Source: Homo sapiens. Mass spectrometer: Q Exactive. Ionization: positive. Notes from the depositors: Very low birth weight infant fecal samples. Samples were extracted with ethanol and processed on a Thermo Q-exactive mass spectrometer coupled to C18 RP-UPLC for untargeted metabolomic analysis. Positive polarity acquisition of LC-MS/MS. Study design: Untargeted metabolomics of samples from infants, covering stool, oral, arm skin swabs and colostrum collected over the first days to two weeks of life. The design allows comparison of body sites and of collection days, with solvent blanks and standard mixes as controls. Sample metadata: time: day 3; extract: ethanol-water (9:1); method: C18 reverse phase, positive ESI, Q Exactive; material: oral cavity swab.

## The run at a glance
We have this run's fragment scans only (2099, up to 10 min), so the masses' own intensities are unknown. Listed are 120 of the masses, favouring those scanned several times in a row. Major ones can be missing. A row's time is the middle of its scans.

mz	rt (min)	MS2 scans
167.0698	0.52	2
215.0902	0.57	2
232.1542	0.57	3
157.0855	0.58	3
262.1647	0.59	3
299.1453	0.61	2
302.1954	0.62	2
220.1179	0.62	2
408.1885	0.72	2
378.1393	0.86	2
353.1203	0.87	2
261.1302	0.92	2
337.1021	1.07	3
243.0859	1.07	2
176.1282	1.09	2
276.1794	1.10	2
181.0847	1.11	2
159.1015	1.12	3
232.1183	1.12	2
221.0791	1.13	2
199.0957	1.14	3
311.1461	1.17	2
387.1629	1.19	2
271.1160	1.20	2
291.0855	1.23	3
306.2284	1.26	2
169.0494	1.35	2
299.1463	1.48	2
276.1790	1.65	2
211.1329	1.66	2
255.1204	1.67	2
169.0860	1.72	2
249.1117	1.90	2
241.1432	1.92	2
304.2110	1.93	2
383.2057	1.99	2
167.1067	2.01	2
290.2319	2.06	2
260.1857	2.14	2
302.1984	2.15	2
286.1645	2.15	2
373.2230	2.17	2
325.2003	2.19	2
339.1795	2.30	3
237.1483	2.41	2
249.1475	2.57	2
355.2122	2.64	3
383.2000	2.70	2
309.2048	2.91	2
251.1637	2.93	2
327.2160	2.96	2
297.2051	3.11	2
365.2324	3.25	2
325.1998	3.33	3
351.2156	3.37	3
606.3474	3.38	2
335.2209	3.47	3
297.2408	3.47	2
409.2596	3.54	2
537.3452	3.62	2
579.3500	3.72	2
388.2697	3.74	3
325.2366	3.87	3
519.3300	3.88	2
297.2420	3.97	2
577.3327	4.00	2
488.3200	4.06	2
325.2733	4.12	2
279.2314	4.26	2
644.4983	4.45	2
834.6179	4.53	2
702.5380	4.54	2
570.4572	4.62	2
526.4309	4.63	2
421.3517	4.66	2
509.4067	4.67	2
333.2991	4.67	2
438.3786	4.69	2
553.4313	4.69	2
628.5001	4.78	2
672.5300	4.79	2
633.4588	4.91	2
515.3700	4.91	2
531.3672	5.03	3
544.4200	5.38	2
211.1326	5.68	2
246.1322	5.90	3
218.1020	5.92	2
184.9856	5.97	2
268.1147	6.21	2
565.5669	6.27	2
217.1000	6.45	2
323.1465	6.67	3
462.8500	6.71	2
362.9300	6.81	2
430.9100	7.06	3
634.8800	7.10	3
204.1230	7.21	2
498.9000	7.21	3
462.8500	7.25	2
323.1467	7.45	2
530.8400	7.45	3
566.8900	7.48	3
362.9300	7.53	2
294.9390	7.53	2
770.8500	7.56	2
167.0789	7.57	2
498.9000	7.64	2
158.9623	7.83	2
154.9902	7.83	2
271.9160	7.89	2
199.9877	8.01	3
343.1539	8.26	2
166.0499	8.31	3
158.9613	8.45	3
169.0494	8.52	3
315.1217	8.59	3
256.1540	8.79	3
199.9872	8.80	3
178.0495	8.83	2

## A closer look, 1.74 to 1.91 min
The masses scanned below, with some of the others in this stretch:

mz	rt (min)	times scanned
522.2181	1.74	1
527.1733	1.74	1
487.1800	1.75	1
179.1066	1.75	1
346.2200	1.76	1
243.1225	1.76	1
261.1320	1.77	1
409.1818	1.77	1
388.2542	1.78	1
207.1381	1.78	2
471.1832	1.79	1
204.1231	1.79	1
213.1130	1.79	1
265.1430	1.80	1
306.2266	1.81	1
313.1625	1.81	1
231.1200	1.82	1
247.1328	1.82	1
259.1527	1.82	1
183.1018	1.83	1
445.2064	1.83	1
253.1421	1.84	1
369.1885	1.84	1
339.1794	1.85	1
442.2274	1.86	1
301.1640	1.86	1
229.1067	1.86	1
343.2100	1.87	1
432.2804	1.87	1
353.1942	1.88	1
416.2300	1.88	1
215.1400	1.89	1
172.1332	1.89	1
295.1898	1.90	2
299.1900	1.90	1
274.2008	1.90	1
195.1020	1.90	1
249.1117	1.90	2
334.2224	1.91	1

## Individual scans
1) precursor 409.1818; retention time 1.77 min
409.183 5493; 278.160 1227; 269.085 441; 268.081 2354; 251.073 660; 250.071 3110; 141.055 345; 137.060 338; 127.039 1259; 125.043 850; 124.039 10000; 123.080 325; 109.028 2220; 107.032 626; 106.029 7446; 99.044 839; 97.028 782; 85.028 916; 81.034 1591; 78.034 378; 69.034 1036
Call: Ion formula C16H34KO9+; adduct and structure open. This ion alone may not settle the call. Some main peaks are unassigned, so the spectrum may be mixed.

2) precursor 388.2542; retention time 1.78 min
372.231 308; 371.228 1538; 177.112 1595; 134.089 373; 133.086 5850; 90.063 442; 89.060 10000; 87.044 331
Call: [M+NH4]+ of C16H34O9, probably Octaethylene glycol, OCCOCCOCCOCCOCCOCCOCCOCCO.
Structure candidates for C16H34O9 [M+NH4]+, most likely first:
  Octaethylene glycol, OCCOCCOCCOCCOCCOCCOCCOCCO 0.90
  other 0.10
Fragment ions:
  371.228 C16H35O9+ loss of NH3
  177.112 C8H17O4+ (*CCOCCOCCOCCO)
  89.060 C4H9O2+ (*CCOCCO)

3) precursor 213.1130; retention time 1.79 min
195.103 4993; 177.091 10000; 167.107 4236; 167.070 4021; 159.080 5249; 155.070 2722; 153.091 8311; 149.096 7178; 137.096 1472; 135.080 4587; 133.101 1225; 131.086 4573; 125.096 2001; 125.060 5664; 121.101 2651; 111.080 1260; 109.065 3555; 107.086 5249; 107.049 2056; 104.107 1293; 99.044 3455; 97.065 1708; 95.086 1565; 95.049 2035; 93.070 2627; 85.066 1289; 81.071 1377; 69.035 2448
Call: Ion formula C11H17O4+; adduct and structure open.
Fragment ions:
  195.103 C11H15O3+ loss of H2O
  177.091 C11H13O2+ loss of 2 H2O
  167.107 C10H15O2+ loss of CH2O2
  167.070 C9H11O3+ loss of C2H6O
  159.080 C11H11O+ loss of 3 H2O
  155.070 C8H11O3+ loss of C3H6O
  131.086 C10H11+
  125.060 C7H9O2+ loss of C4H8O2
  111.080 C7H11O+ loss of C4H6O3
  109.065 C7H9O+ loss of C4H8O3
  107.086 C8H11+ loss of C3H6O4
  107.049 C7H7O+ loss of C4H10O3
  99.044 C5H7O2+ loss of C6H10O2
  97.065 C6H9O+ loss of C5H8O3
  95.086 C7H11+ loss of C4H6O4
  95.049 C6H7O+ loss of C5H10O3
  93.070 C7H9+ loss of C4H8O4
  85.066 C5H9O+ loss of C6H8O3
  81.071 C6H9+ loss of C5H8O4
  69.035 C4H5O+ loss of C7H12O3

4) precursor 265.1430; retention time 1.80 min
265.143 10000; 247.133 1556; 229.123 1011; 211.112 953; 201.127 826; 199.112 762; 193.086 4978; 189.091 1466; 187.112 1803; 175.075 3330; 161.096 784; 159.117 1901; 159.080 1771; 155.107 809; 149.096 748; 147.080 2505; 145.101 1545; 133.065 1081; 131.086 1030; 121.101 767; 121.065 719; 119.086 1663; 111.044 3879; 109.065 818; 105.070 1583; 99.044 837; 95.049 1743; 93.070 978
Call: Ion formula C15H21O4+; adduct and structure open.
Fragment ions:
  265.143 C15H21O4+ (precursor)
  247.133 C15H19O3+ loss of H2O
  229.123 C15H17O2+ loss of 2 H2O
  211.112 C15H15O+ loss of 3 H2O
  201.127 C14H17O+ loss of CH2O2 + H2O
  199.112 C14H15O+
  193.086 C11H13O3+ loss of C4H8O
  189.091 C12H13O2+ loss of C3H8O2
  187.112 C13H15O+ loss of C2H6O3
  175.075 C11H11O2+ loss of C4H10O2
  161.096 C11H13O+ loss of C4H8O3
  159.117 C12H15+ loss of C3H6O4
  159.080 C11H11O+ loss of C4H10O3
  155.107 C9H15O2+ loss of C6H6O2
  147.080 C10H11O+ loss of C5H10O3
  145.101 C11H13+ loss of C4H8O4
  133.065 C9H9O+ loss of C6H12O3
  131.086 C10H11+ loss of C5H10O4
  121.065 C8H9O+ loss of C7H12O3
  119.086 C9H11+ loss of C6H10O4
  111.044 C6H7O2+ loss of C9H14O2
  109.065 C7H9O+ loss of C8H12O3
  105.070 C8H9+ loss of C7H12O4
  99.044 C5H7O2+ loss of C10H14O2
  95.049 C6H7O+ loss of C9H14O3
  93.070 C7H9+ loss of C8H12O4

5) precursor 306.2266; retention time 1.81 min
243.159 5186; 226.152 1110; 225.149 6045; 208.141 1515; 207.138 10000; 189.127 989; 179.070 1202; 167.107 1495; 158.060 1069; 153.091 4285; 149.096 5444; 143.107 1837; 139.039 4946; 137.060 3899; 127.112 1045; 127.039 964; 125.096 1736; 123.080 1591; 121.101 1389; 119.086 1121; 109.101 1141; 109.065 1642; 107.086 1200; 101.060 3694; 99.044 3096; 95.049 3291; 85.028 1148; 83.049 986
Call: Ion C15H32NO5+, likely [M+NH4]+ of C15H28O5; structure open. A better scan would help confirm this.
Fragment ions:
  243.159 C13H23O4+
  225.149 C13H21O3+
  207.138 C13H19O2+
  189.127 C13H17O+
  167.107 C10H15O2+
  143.107 C8H15O2+ loss of C7H17NO3
  139.039 C7H7O3+
  137.060 C8H9O2+
  127.112 C8H15O+ loss of C7H17NO4
  127.039 C6H7O3+
  119.086 C9H11+
  109.101 C8H13+
  109.065 C7H9O+
  107.086 C8H11+
  101.060 C5H9O2+
  99.044 C5H7O2+
  95.049 C6H7O+
  85.028 C4H5O2+
  83.049 C5H7O+

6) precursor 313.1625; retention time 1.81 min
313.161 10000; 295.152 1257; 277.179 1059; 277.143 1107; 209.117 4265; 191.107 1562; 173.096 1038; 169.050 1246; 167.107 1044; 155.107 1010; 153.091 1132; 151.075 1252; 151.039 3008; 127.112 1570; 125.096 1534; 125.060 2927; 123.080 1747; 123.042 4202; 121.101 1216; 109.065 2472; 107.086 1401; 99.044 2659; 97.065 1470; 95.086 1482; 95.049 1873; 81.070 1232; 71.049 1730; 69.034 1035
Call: Ion C14H26NaO6+, likely [M+Na]+ of C14H26O6; structure open. A better scan would help confirm this.
Fragment ions:
  313.161 C14H26NaO6+ (precursor)
  295.152 C14H24NaO5+ loss of H2O
  209.117 C12H17O3+
  191.107 C12H15O2+
  173.096 C12H13O+
  169.050 C8H9O4+
  167.107 C10H15O2+
  155.107 C9H15O2+ loss of C5H11NaO4
  151.075 C9H11O2+
  151.039 C8H7O3+
  127.112 C8H15O+ loss of C6H11NaO5
  125.060 C7H9O2+
  123.042 C5H8NaO2+ loss of C9H18O4
  109.065 C7H9O+
  107.086 C8H11+
  99.044 C5H7O2+
  97.065 C6H9O+
  95.086 C7H11+
  95.049 C6H7O+
  81.070 C6H9+
  71.049 C4H7O+
  69.034 C4H5O+

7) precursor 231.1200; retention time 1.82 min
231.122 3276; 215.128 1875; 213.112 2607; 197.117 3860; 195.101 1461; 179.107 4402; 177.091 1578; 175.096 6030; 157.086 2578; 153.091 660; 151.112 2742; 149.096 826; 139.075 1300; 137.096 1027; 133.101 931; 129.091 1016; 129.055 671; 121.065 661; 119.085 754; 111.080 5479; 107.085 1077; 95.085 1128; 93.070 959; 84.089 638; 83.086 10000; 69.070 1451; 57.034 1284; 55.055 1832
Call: Ion C11H19O5+, likely [M+H]+ of C11H18O5; structure open.
Structure candidates for C11H18O5 [M+H]+, most likely first:
  8-(oxiran-2-ylmethoxy)-8-oxooctanoic acid, O=C(O)CCCCCCC(=O)OCC1CO1 0.12
  other 0.88
Fragment ions:
  231.122 C11H19O5+ (precursor)
  213.112 C11H17O4+ loss of H2O
  195.101 C11H15O3+ loss of 2 H2O
  177.091 C11H13O2+ loss of 3 H2O
  175.096 C8H15O4+ loss of C3H4O
  157.086 C8H13O3+ loss of C3H6O2
  151.112 C10H15O+ loss of CH4O4
  139.075 C8H11O2+ loss of C3H8O3
  129.091 C7H13O2+ loss of C4H6O3
  129.055 C6H9O3+ loss of C5H10O2
  121.065 C8H9O+
  119.085 C9H11+
  111.080 C7H11O+ loss of C4H8O4
  107.085 C8H11+ loss of C3H8O5
  95.085 C7H11+ loss of C4H8O5
  93.070 C7H9+ loss of C4H10O5
  83.086 C6H11+ loss of C5H8O5
  69.070 C5H9+ loss of C6H10O5
  57.034 C3H5O+ loss of C8H14O4
  55.055 C4H7+ loss of C7H12O5

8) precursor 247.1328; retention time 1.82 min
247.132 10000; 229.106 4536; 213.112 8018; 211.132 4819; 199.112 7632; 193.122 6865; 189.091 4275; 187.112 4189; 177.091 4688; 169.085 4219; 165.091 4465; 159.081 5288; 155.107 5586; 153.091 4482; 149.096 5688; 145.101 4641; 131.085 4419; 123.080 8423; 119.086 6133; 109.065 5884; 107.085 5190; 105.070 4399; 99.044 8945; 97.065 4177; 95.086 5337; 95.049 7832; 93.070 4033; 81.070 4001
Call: Ion formula C15H19O3+; adduct and structure open.
Fragment ions:
  247.132 C15H19O3+ (precursor)
  199.112 C14H15O+ loss of CH4O2
  193.122 C12H17O2+ loss of C3H2O
  189.091 C12H13O2+ loss of C3H6O
  187.112 C13H15O+ loss of C2H4O2
  177.091 C11H13O2+ loss of C4H6O
  169.085 C9H13O3+ loss of C6H6
  165.091 C10H13O2+ loss of C5H6O
  159.081 C11H11O+ loss of C4H8O2
  155.107 C9H15O2+ loss of C6H4O
  145.101 C11H13+ loss of C4H6O3
  131.085 C10H11+ loss of C5H8O3
  119.086 C9H11+ loss of C6H8O3
  109.065 C7H9O+ loss of C8H10O2
  107.085 C8H11+ loss of C7H8O3
  105.070 C8H9+ loss of C7H10O3
  99.044 C5H7O2+ loss of C10H12O
  97.065 C6H9O+ loss of C9H10O2
  95.086 C7H11+ loss of C8H8O3
  95.049 C6H7O+ loss of C9H12O2
  93.070 C7H9+ loss of C8H10O3
  81.070 C6H9+ loss of C9H10O3

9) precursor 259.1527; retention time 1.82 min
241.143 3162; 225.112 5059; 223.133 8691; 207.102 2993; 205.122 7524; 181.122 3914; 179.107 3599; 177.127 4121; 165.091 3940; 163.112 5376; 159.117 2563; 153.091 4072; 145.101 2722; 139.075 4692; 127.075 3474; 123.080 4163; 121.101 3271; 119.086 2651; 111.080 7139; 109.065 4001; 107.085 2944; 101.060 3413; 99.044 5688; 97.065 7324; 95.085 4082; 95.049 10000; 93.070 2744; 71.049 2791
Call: Ion formula C13H23O5+; adduct and structure open.
Fragment ions:
  241.143 C13H21O4+ loss of H2O
  225.112 C12H17O4+
  223.133 C13H19O3+ loss of 2 H2O
  207.102 C12H15O3+
  205.122 C13H17O2+ loss of 3 H2O
  181.122 C11H17O2+ loss of C2H6O3
  179.107 C11H15O2+
  177.127 C12H17O+
  165.091 C10H13O2+
  163.112 C11H15O+
  159.117 C12H15+
  145.101 C11H13+
  139.075 C8H11O2+ loss of C5H12O3
  127.075 C7H11O2+ loss of C6H12O3
  119.086 C9H11+
  111.080 C7H11O+ loss of C6H12O4
  109.065 C7H9O+ loss of C6H14O4
  107.085 C8H11+ loss of C5H12O5
  101.060 C5H9O2+ loss of C8H14O3
  99.044 C5H7O2+ loss of C8H16O3
  97.065 C6H9O+ loss of C7H14O4
  95.085 C7H11+ loss of C6H12O5
  95.049 C6H7O+ loss of C7H16O4
  93.070 C7H9+ loss of C6H14O5
  71.049 C4H7O+ loss of C9H16O4

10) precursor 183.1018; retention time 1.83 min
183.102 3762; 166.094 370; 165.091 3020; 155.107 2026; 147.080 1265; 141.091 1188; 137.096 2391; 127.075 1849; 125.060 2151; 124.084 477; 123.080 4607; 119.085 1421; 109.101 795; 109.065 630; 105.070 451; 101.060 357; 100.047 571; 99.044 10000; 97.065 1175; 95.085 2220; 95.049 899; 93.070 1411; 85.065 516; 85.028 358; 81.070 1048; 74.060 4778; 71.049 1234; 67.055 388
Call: Ion C10H15O3+, likely [M+H]+ of C10H14O3; structure open.
Fragment ions:
  183.102 C10H15O3+ (precursor)
  165.091 C10H13O2+ loss of H2O
  155.107 C9H15O2+ loss of CO
  147.080 C10H11O+ loss of 2 H2O
  141.091 C8H13O2+ loss of C2H2O
  127.075 C7H11O2+ loss of C3H4O
  125.060 C7H9O2+ loss of C3H6O
  119.085 C9H11+ loss of CH2O2 + H2O
  109.101 C8H13+ loss of C2H2O3
  109.065 C7H9O+ loss of C3H6O2
  105.070 C8H9+ loss of C2H6O3
  99.044 C5H7O2+ loss of C5H8O
  97.065 C6H9O+ loss of C4H6O2
  95.085 C7H11+ loss of C3H4O3
  95.049 C6H7O+ loss of C4H8O2
  93.070 C7H9+ loss of C3H6O3
  85.065 C5H9O+ loss of C5H6O2
  81.070 C6H9+ loss of C4H6O3
  71.049 C4H7O+ loss of C6H8O2

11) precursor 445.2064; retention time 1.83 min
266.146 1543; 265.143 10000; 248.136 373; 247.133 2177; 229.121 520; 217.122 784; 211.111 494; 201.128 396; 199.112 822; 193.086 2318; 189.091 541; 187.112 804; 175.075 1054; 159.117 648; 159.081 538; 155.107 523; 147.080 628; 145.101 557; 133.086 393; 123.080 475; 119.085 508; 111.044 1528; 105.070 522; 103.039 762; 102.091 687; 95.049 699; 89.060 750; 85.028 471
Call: C21H32O10, [M+H]+, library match (level 2). SMILES CC(C=CC1(O)C2(C)COC1(C)CC(OC1OC(CO)C(O)C(O)C1O)C2)=CC(=O)O No standard was run, so an isomer is possible.
Fragment ions:
  265.143 C15H21O4+ loss of C6H12O6
  247.133 C15H19O3+ loss of C6H14O7
  229.121 C15H17O2+
  217.122 C14H17O2+
  211.111 C15H15O+
  201.128 C14H17O+
  199.112 C14H15O+
  193.086 C11H13O3+
  189.091 C12H13O2+
  187.112 C13H15O+
  175.075 C11H11O2+
  159.117 C12H15+
  159.081 C11H11O+
  147.080 C10H11O+
  145.101 C11H13+
  119.085 C9H11+
  111.044 C6H7O2+
  105.070 C8H9+
  95.049 C6H7O+
  85.028 C4H5O2+

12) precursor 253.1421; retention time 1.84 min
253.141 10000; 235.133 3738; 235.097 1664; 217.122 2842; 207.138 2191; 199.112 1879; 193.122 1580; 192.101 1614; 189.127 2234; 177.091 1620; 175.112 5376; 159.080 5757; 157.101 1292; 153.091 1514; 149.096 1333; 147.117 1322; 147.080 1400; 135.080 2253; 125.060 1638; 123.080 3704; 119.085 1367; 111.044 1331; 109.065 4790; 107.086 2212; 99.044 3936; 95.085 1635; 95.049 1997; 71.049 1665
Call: Ion formula C14H21O4+; adduct and structure open.
Fragment ions:
  253.141 C14H21O4+ (precursor)
  235.133 C14H19O3+ loss of H2O
  217.122 C14H17O2+ loss of 2 H2O
  207.138 C13H19O2+ loss of CH2O2
  199.112 C14H15O+ loss of 3 H2O
  193.122 C12H17O2+ loss of C2H4O2
  189.127 C13H17O+ loss of CH2O2 + H2O
  177.091 C11H13O2+ loss of C3H8O2
  175.112 C12H15O+ loss of C2H6O3
  159.080 C11H11O+
  157.101 C12H13+
  147.117 C11H15+ loss of C3H6O4
  147.080 C10H11O+ loss of C4H10O3
  125.060 C7H9O2+ loss of C7H12O2
  119.085 C9H11+ loss of C5H10O4
  111.044 C6H7O2+ loss of C8H14O2
  109.065 C7H9O+ loss of C7H12O3
  107.086 C8H11+ loss of C6H10O4
  99.044 C5H7O2+ loss of C9H14O2
  95.085 C7H11+ loss of C7H10O4
  95.049 C6H7O+ loss of C8H14O3
  71.049 C4H7O+ loss of C10H14O3

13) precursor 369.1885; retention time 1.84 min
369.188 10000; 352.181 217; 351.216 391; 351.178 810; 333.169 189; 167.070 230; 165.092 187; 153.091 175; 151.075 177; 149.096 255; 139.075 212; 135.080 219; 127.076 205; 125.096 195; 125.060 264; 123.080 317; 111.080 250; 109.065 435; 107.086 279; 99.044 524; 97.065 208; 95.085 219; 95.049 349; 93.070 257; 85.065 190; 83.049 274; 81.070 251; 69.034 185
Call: Tentative composition C19H29O7+. A better scan would help confirm this.
Fragment ions:
  369.188 C19H29O7+ (precursor)
  351.178 C19H27O6+ loss of H2O
  333.169 C19H25O5+ loss of 2 H2O
  167.070 C9H11O3+
  165.092 C10H13O2+
  151.075 C9H11O2+
  139.075 C8H11O2+
  127.076 C7H11O2+
  125.060 C7H9O2+
  111.080 C7H11O+
  109.065 C7H9O+
  107.086 C8H11+
  99.044 C5H7O2+
  97.065 C6H9O+
  95.085 C7H11+
  95.049 C6H7O+
  93.070 C7H9+
  85.065 C5H9O+
  83.049 C5H7O+
  81.070 C6H9+
  69.034 C4H5O+

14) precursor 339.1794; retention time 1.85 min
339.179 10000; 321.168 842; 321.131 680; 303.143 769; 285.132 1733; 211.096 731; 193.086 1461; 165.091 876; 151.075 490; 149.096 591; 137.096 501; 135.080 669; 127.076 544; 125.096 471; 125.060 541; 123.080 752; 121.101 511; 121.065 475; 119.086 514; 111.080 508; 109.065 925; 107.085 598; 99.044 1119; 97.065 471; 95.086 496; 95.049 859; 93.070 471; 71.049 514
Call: Ion C18H27O6+, likely [M+H]+ of C18H26O6; structure open.
Fragment ions:
  339.179 C18H27O6+ (precursor)
  321.168 C18H25O5+ loss of H2O
  285.132 C14H21O6+ loss of C4H6
  211.096 C11H15O4+ loss of C7H12O2
  193.086 C11H13O3+ loss of C7H14O3
  165.091 C10H13O2+ loss of C8H14O4
  151.075 C9H11O2+ loss of C9H16O4
  127.076 C7H11O2+
  125.060 C7H9O2+
  121.065 C8H9O+
  119.086 C9H11+
  111.080 C7H11O+
  109.065 C7H9O+
  107.085 C8H11+
  99.044 C5H7O2+
  97.065 C6H9O+
  95.086 C7H11+
  95.049 C6H7O+
  93.070 C7H9+
  71.049 C4H7O+

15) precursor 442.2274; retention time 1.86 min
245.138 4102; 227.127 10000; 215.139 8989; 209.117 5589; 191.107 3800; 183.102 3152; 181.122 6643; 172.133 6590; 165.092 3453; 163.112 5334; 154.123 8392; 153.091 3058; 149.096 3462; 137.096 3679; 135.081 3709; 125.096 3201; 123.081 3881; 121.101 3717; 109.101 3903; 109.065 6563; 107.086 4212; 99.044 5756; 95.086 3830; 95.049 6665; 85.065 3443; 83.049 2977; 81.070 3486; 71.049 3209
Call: Ion formula C18H36NO11+; adduct and structure open. A better scan would help confirm this.
Fragment ions:
  245.138 C12H21O5+ loss of C6H15NO6
  227.127 C12H19O4+
  209.117 C12H17O3+
  191.107 C12H15O2+
  183.102 C10H15O3+
  181.122 C11H17O2+
  172.133 C9H18NO2+
  165.092 C10H13O2+
  163.112 C11H15O+
  154.123 C9H16NO+
  109.101 C8H13+
  109.065 C7H9O+
  107.086 C8H11+
  99.044 C5H7O2+
  95.086 C7H11+
  95.049 C6H7O+
  85.065 C5H9O+
  83.049 C5H7O+
  81.070 C6H9+
  71.049 C4H7O+

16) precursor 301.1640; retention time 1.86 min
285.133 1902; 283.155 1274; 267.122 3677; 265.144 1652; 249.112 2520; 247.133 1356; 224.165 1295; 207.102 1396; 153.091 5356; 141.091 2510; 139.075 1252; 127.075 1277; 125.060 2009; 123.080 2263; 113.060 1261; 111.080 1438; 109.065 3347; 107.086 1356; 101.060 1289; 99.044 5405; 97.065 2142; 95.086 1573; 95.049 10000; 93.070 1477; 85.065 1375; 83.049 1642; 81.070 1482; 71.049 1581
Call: Ion C15H25O6+, likely [M+H]+ of C15H24O6; structure open.
Fragment ions:
  285.133 C14H21O6+ loss of CH4
  283.155 C15H23O5+ loss of H2O
  267.122 C14H19O5+
  265.144 C15H21O4+ loss of 2 H2O
  249.112 C14H17O4+
  247.133 C15H19O3+ loss of 3 H2O
  207.102 C12H15O3+
  141.091 C8H13O2+ loss of C7H12O4
  139.075 C8H11O2+ loss of C7H14O4
  127.075 C7H11O2+ loss of C8H14O4
  125.060 C7H9O2+ loss of C8H16O4
  113.060 C6H9O2+ loss of C9H16O4
  111.080 C7H11O+ loss of C8H14O5
  109.065 C7H9O+ loss of C8H16O5
  107.086 C8H11+ loss of C7H14O6
  101.060 C5H9O2+
  99.044 C5H7O2+
  97.065 C6H9O+
  95.086 C7H11+
  95.049 C6H7O+
  93.070 C7H9+
  85.065 C5H9O+
  83.049 C5H7O+
  81.070 C6H9+
  71.049 C4H7O+

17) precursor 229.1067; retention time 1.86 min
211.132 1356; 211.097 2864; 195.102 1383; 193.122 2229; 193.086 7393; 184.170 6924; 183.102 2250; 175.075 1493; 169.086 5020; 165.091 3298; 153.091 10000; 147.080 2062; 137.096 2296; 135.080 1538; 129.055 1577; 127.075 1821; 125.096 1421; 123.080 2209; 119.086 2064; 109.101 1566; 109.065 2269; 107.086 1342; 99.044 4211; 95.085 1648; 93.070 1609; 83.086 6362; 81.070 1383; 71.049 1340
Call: Ion C11H17O5+, likely [M+H]+ of C11H16O5; structure open.
Fragment ions:
  211.097 C11H15O4+ loss of H2O
  193.086 C11H13O3+ loss of 2 H2O
  183.102 C10H15O3+ loss of CH2O2
  175.075 C11H11O2+ loss of 3 H2O
  169.086 C9H13O3+ loss of C2H4O2
  165.091 C10H13O2+ loss of CH2O2 + H2O
  147.080 C10H11O+
  129.055 C6H9O3+ loss of C5H8O2
  127.075 C7H11O2+ loss of C4H6O3
  119.086 C9H11+ loss of C2H6O5
  109.101 C8H13+ loss of C3H4O5
  109.065 C7H9O+ loss of C4H8O4
  107.086 C8H11+ loss of C3H6O5
  99.044 C5H7O2+ loss of C6H10O3
  95.085 C7H11+ loss of C4H6O5
  93.070 C7H9+ loss of C4H8O5
  83.086 C6H11+ loss of C5H6O5
  81.070 C6H9+ loss of C5H8O5
  71.049 C4H7O+ loss of C7H10O4

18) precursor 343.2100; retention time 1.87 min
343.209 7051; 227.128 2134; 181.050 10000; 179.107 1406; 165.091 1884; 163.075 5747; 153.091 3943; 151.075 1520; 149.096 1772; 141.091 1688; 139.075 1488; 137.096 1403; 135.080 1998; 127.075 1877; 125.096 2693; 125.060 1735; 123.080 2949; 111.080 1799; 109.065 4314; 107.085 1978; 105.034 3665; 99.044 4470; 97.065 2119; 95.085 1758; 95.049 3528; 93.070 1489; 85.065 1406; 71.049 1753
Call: Ion C18H31O6+, likely [M+H]+ of C18H30O6; structure open.
Fragment ions:
  343.209 C18H31O6+ (precursor)
  227.128 C12H19O4+ loss of C6H12O2
  181.050 C9H9O4+
  179.107 C11H15O2+ loss of C7H16O4
  165.091 C10H13O2+ loss of C8H18O4
  163.075 C10H11O2+
  151.075 C9H11O2+ loss of C9H20O4
  141.091 C8H13O2+
  139.075 C8H11O2+
  127.075 C7H11O2+
  125.060 C7H9O2+
  111.080 C7H11O+
  109.065 C7H9O+
  107.085 C8H11+
  105.034 C7H5O+
  99.044 C5H7O2+
  97.065 C6H9O+
  95.085 C7H11+
  95.049 C6H7O+
  93.070 C7H9+
  85.065 C5H9O+
  71.049 C4H7O+

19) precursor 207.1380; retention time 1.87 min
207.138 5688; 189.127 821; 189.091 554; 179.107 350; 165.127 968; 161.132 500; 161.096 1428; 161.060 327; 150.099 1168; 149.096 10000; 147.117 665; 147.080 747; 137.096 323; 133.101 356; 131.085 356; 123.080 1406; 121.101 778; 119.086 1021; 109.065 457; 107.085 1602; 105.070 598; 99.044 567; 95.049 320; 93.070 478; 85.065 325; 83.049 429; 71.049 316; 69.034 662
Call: Ion formula C13H19O2+; adduct and structure open.
Fragment ions:
  207.138 C13H19O2+ (precursor)
  189.127 C13H17O+ loss of H2O
  165.127 C11H17O+ loss of C2H2O
  161.132 C12H17+ loss of CH2O2
  161.096 C11H13O+ loss of C2H6O
  147.117 C11H15+ loss of C2H4O2
  147.080 C10H11O+ loss of C3H8O
  119.086 C9H11+ loss of C4H8O2
  109.065 C7H9O+ loss of C6H10O
  107.085 C8H11+ loss of C5H8O2
  105.070 C8H9+ loss of C5H10O2
  99.044 C5H7O2+ loss of C8H12
  93.070 C7H9+ loss of C6H10O2
  83.049 C5H7O+ loss of C8H12O
  69.034 C4H5O+ loss of C9H14O

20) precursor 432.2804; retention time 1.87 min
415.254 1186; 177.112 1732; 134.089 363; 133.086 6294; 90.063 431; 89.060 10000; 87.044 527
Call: [M+NH4]+ of C18H38O10, probably Nonaethylene glycol, OCCOCCOCCOCCOCCOCCOCCOCCOCCO.
Structure candidates for C18H38O10 [M+NH4]+, most likely first:
  Nonaethylene glycol, OCCOCCOCCOCCOCCOCCOCCOCCOCCO 0.88
  other 0.12
Fragment ions:
  415.254 C18H39O10+ loss of NH3
  177.112 C8H17O4+ (*CCOCCOCCOCCO)
  89.060 C4H9O2+ (*CCOCCO)
  87.044 C4H7O2+

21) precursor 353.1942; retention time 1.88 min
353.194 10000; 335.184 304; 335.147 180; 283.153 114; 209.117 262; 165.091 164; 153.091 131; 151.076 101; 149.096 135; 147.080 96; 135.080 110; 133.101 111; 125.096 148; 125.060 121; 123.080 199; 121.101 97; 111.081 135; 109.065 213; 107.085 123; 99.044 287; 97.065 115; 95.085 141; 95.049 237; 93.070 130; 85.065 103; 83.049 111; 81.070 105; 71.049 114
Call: Tentative composition C17H30NaO6+. A better scan would help confirm this.
Fragment ions:
  353.194 C17H30NaO6+ (precursor)
  335.184 C17H28NaO5+ loss of H2O
  209.117 C12H17O3+
  165.091 C10H13O2+
  151.076 C9H11O2+
  147.080 C10H11O+
  125.060 C7H9O2+
  111.081 C7H11O+
  109.065 C7H9O+
  107.085 C8H11+
  99.044 C5H7O2+
  97.065 C6H9O+
  95.085 C7H11+
  95.049 C6H7O+
  93.070 C7H9+
  85.065 C5H9O+
  83.049 C5H7O+
  81.070 C6H9+
  71.049 C4H7O+

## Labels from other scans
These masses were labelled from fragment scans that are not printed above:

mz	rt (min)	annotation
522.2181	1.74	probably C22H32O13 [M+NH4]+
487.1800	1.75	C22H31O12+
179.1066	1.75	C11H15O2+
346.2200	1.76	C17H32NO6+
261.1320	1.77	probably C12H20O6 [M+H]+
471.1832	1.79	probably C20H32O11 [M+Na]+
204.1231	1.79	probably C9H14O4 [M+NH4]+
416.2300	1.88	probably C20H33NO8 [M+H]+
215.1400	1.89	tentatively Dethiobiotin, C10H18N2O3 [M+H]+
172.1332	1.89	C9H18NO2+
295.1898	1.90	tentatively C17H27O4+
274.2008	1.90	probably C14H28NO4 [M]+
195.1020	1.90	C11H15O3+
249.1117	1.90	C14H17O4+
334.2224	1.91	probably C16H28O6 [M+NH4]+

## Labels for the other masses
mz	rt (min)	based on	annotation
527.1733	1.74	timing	probably [M+Na]+ of the molecule that gives 522.2181 (C22H32O13)
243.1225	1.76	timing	probably [M+H-H2O]+ of the molecule that gives 261.1320 (C12H20O6)
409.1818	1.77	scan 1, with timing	probably [M+K]+ of the molecule that gives 388.2542 (likely Octaethylene glycol), usually a lab contaminant
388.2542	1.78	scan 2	likely Octaethylene glycol, C16H34O9 [M+NH4]+, usually a lab contaminant
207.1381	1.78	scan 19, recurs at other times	C13H19O2+ (perhaps background, or a peak's tail)
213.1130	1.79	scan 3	C11H17O4+
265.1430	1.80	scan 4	C15H21O4+
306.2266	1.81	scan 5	probably C15H28O5 [M+NH4]+
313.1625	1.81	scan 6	probably C14H26O6 [M+Na]+
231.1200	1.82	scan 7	probably C11H18O5 [M+H]+
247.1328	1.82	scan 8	C15H19O3+
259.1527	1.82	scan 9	C13H23O5+
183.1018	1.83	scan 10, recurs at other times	probably C10H14O3 [M+H]+ (perhaps background, or a peak's tail)
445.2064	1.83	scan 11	putatively CC(C=CC1(O)C2(C)COC1(C)CC(OC1OC(CO)C(O)C(O)C1O)C2)=CC(=O)O or an isomer, C21H32O10 [M+H]+
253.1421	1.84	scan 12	C14H21O4+
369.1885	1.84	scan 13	tentatively C19H29O7+
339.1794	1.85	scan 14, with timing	probably C18H26O6 [M+H]+, though it may just be [M+Na]+ of the molecule that gives 334.2224 (C16H28O6)
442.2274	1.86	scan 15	probably C18H36NO11+
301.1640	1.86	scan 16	probably C15H24O6 [M+H]+
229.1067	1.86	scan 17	probably C11H16O5 [M+H]+
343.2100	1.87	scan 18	probably C18H30O6 [M+H]+
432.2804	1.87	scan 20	likely Nonaethylene glycol, C18H38O10 [M+NH4]+, usually a lab contaminant
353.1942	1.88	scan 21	tentatively C17H30NaO6+
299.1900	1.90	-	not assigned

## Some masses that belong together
- At 1.74 min, 2 masses probably come from one molecule, C22H32O13: 522.2181 [M+NH4]+ and 527.1733 [M+Na]+.
- At 1.77 min, 2 masses probably come from one molecule, C12H20O6: 261.1320 [M+H]+ and 243.1225 [M+H-H2O]+.
- At 1.78 min, 2 masses probably come from one molecule, likely Octaethylene glycol (C16H34O9), usually a lab contaminant: 388.2542 [M+NH4]+ and 409.1818 [M+K]+.